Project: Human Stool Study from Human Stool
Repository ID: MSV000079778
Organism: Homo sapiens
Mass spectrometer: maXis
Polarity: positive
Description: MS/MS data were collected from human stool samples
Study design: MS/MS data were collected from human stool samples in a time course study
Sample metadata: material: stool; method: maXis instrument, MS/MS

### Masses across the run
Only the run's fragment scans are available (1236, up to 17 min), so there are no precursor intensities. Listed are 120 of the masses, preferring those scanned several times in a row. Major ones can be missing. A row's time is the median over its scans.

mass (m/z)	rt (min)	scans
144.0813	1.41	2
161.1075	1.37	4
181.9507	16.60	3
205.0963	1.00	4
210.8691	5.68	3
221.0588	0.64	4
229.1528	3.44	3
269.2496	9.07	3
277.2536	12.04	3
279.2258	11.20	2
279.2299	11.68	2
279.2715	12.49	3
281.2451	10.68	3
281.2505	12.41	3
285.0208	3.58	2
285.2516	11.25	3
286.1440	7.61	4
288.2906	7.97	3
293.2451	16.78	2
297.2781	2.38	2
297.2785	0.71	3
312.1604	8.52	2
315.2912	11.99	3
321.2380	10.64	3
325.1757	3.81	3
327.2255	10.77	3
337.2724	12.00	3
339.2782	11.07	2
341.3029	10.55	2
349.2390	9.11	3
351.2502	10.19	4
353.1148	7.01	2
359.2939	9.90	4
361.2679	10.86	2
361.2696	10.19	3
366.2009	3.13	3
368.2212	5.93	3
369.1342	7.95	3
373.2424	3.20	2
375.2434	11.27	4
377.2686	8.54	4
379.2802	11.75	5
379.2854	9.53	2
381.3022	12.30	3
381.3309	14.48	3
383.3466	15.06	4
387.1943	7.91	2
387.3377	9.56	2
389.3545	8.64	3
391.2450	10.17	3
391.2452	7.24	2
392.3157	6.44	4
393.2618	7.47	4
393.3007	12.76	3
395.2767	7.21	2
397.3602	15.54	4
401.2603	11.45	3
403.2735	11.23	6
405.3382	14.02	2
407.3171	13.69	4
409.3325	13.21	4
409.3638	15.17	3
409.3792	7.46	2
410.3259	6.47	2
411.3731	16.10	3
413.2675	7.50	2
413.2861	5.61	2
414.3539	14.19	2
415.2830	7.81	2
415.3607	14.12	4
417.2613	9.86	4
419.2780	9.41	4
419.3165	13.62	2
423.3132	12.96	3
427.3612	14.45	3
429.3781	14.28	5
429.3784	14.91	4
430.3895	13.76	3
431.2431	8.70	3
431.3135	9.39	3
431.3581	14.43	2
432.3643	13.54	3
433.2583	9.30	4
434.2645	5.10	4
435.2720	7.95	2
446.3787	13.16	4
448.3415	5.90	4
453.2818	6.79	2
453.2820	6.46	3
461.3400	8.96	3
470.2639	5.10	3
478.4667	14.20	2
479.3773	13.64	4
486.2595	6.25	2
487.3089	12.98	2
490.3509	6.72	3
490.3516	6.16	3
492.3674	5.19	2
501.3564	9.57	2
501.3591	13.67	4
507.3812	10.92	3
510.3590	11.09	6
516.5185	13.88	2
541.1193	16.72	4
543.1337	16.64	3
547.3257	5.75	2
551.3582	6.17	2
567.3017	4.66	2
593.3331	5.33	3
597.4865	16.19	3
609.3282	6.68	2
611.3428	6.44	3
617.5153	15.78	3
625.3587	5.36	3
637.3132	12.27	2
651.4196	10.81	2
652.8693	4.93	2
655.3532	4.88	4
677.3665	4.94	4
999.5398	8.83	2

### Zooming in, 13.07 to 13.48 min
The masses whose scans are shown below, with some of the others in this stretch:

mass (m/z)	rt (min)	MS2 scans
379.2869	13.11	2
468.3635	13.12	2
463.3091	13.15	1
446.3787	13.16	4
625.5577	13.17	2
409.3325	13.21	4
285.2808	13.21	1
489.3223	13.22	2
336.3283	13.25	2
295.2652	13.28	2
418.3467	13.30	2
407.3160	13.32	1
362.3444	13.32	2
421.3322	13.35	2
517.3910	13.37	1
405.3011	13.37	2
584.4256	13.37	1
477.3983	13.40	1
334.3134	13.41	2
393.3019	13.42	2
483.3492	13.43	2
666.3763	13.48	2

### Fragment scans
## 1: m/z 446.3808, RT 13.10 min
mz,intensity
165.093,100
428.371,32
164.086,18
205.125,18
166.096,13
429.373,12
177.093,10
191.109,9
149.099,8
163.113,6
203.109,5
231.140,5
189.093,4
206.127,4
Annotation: Precursor loses H2O to 428.371. Candidate ion formulas, none certain: C25H52NO5+ 0.66. If right, neutral C25H51NO5, [M+H]+. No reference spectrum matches.

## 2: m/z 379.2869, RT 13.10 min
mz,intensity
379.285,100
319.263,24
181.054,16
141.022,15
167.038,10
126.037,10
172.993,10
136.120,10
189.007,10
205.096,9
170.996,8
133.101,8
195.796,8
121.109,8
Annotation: Precursor loses C2H4O2 to 319.263. No formula scored well. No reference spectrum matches.

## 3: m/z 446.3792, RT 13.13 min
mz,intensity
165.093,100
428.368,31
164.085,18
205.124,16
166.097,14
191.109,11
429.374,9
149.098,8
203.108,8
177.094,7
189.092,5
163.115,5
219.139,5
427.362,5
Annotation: Precursor loses H2O to 428.368. Candidate ion formulas, none certain: C27H48N3O2+ 0.36. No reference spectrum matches.

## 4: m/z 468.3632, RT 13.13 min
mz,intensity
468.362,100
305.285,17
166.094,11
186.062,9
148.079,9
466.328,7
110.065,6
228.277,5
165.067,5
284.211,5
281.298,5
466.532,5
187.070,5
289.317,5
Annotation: No formula scored well. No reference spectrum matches.

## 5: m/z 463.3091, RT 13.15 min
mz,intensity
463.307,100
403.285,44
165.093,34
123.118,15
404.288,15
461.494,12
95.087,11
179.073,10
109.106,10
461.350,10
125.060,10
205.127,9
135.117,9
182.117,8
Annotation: Precursor loses C2H4O2 to 403.285. Fragments with one fitting formula: 123.118 C9H15+, 95.087 C7H11+. No formula scored well. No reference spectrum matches.

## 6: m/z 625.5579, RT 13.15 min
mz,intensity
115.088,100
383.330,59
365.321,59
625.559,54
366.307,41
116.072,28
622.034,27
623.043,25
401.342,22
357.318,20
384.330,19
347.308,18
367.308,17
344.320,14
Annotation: C37H73N2O5+; most likely C37H72N2O5 as [M+H]+. No structure assigned. Likely class: Carboxylic acids and derivatives.
Structure candidates for C37H72N2O5 [M+H]+, most likely first: Ornithine-containing lipid, CC(C)CCCCCCCCCCCC(=O)OC(CCCCCCCCCCCC(C)C)CC(=O)NC(CCCN)C(=O)O 0.13; something else 0.87

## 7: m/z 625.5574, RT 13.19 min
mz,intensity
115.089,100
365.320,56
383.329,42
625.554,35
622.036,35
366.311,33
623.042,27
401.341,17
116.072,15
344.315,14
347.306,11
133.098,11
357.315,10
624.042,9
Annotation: C37H73N2O5+; most likely C37H72N2O5 as [M+H]+. No structure assigned. Likely class: Carboxylic acids and derivatives.
Structure candidates for C37H72N2O5 [M+H]+, most likely first: Ornithine-containing lipid, CC(C)CCCCCCCCCCCC(=O)OC(CCCCCCCCCCCC(C)C)CC(=O)NC(CCCN)C(=O)O 0.15; CCCCCCCCCCCCCCC(CC(=O)NC(CCCN)C(=O)O)OC(=O)CCCCCCCCCCCC(C)C (in silico) 0.03; something else 0.82

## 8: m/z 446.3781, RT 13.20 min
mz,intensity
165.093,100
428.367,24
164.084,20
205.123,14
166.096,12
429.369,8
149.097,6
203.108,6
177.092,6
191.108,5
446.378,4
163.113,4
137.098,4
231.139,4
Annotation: Precursor loses H2O to 428.367. Candidate ion formulas, none certain: C27H48N3O2+ 0.55. If right, neutral C27H47N3O2, [M+H]+. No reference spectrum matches.

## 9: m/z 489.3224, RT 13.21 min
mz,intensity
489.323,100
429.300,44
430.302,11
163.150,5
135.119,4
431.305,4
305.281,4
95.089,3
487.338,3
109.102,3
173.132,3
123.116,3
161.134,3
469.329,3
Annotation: Precursor loses C2H4O2 to 429.300. Tentative composition C27H46NaO6+. A better scan would help confirm this.

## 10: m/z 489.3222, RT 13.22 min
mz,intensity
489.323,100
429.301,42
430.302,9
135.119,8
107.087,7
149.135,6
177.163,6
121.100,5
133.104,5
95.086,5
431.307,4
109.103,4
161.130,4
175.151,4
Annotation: Precursor loses C2H4O2 to 429.301. Tentative composition C27H46NaO6+. A better scan would help confirm this.

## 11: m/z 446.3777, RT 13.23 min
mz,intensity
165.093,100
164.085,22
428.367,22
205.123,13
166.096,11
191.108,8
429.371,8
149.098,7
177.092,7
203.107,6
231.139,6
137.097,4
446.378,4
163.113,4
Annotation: Precursor loses H2O to 428.367. Candidate ion formulas, none certain: C27H48N3O2+ 0.65. If right, neutral C27H47N3O2, [M+H]+. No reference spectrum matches.

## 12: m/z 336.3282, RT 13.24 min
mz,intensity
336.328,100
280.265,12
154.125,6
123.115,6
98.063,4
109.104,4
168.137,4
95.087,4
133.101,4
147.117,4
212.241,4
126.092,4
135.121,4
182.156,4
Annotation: Precursor loses C4H8 to 280.265. Tentatively the lipid FA 18:2 amide of isobutylamine (C22H41NO, [M+H]+).

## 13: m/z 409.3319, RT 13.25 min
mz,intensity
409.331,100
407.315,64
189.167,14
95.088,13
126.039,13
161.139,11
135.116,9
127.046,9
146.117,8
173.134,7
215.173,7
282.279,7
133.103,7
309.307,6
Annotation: Fragments with one fitting formula: 95.088 C7H11+. No formula scored well. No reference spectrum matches.

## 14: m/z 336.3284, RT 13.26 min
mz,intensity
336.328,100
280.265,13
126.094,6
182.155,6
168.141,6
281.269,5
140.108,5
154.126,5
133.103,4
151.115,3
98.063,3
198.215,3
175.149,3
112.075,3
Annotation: Precursor loses C4H8 to 280.265. Tentative composition C22H42NO+. A better scan would help confirm this.

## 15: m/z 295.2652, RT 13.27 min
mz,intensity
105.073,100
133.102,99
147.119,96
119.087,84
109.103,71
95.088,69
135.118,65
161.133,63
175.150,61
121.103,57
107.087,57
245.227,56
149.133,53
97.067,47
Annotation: Ion formula C19H35O2+; adduct and structure open. Likely class: Fatty Acyls.

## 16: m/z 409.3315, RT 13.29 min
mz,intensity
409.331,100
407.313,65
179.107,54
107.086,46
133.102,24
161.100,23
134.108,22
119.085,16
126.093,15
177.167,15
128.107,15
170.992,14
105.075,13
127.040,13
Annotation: Tentative composition C25H45O4+.

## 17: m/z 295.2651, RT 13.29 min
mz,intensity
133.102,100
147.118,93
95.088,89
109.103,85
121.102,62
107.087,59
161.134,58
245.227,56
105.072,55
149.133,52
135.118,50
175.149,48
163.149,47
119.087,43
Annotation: Fragments: 147.118 C11H15+, 133.102 C10H13+, 109.103 C8H13+, 95.088 C7H11+. Ion formula C19H35O2+; adduct and structure open. Likely class: Fatty Acyls.

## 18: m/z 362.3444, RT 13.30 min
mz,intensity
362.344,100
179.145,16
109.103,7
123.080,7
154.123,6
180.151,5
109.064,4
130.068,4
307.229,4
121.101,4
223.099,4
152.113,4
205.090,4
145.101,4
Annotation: Tentative composition C24H44NO+. A better scan would help confirm this.

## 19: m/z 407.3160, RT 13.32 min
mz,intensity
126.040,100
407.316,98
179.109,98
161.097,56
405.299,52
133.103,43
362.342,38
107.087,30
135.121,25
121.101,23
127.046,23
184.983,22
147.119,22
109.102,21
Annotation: Tentative composition C25H43O4+.

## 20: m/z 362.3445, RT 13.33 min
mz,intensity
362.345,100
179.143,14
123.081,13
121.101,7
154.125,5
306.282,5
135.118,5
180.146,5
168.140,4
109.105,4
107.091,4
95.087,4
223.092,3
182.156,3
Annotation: Precursor loses C4H8 to 306.282. Tentative composition C24H44NO+. A better scan would help confirm this.

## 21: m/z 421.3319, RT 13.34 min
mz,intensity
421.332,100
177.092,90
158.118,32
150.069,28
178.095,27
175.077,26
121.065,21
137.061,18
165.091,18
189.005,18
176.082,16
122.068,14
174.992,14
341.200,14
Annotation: Tentative composition C26H45O4+.

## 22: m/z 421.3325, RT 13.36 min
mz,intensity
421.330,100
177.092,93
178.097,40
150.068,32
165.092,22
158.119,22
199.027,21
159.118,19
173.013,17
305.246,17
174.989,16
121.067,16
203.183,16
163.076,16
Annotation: Tentative composition C26H45O4+.

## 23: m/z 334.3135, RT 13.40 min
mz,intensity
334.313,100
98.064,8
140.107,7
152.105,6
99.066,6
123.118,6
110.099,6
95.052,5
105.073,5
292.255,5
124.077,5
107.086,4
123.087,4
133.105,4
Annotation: Tentative composition C22H40NO+. A better scan would help confirm this.

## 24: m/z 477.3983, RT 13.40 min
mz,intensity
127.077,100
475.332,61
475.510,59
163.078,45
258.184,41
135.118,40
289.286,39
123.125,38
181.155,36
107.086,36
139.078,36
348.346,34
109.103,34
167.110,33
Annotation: Fragments with one fitting formula: 135.118 C10H15+, 127.077 C7H11O2+, 109.103 C8H13+. No formula scored well. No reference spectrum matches.

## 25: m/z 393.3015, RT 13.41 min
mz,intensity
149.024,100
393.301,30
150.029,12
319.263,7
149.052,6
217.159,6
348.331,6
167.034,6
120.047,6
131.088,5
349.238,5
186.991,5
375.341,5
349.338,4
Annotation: Assigned ions: 319.263 C21H35O2+, 217.159 C15H21O+, 149.024 C8H5O3+. Tentative composition C24H41O4+.

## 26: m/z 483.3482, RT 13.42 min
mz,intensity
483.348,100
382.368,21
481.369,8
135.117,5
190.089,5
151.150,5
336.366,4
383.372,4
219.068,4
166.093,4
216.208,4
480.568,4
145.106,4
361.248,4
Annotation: Fragments with one fitting formula: 151.150 C11H19+. No formula scored well. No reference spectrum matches.

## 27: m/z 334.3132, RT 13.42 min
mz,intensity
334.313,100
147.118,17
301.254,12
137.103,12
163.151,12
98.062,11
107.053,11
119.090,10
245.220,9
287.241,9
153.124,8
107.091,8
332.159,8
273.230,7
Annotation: Tentative composition C22H40NO+. A better scan would help confirm this.

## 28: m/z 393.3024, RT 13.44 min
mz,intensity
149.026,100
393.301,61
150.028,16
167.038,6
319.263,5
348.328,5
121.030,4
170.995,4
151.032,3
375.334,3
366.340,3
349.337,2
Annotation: Tentative composition C22H42NaO4+. A better scan would help confirm this. Some main peaks are unassigned, so the spectrum may be mixed.

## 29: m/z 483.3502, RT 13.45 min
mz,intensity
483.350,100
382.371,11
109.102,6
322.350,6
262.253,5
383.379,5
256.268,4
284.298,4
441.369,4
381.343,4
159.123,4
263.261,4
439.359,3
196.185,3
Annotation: Precursor loses CO2 to 439.359. No formula scored well. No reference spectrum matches.

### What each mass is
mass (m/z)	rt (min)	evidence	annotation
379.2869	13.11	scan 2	unlabelled
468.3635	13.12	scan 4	unlabelled
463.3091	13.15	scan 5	unlabelled
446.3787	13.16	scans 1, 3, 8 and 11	unlabelled
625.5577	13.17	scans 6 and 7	probably C37H72N2O5 [M+H]+
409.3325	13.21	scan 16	tentatively C25H45O4+
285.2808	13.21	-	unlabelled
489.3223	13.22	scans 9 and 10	tentatively C27H46NaO6+
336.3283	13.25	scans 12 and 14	tentatively FA 18:2 amide of isobutylamine, C22H41NO [M+H]+
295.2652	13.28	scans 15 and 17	C19H35O2+
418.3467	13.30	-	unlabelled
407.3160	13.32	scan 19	tentatively C25H43O4+
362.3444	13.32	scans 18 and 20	tentatively C24H44NO+
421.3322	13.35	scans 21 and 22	tentatively C26H45O4+
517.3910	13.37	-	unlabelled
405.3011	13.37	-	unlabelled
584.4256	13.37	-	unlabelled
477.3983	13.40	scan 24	unlabelled
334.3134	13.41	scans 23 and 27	tentatively C22H40NO+
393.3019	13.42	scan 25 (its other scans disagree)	tentatively C24H41O4+
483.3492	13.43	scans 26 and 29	unlabelled
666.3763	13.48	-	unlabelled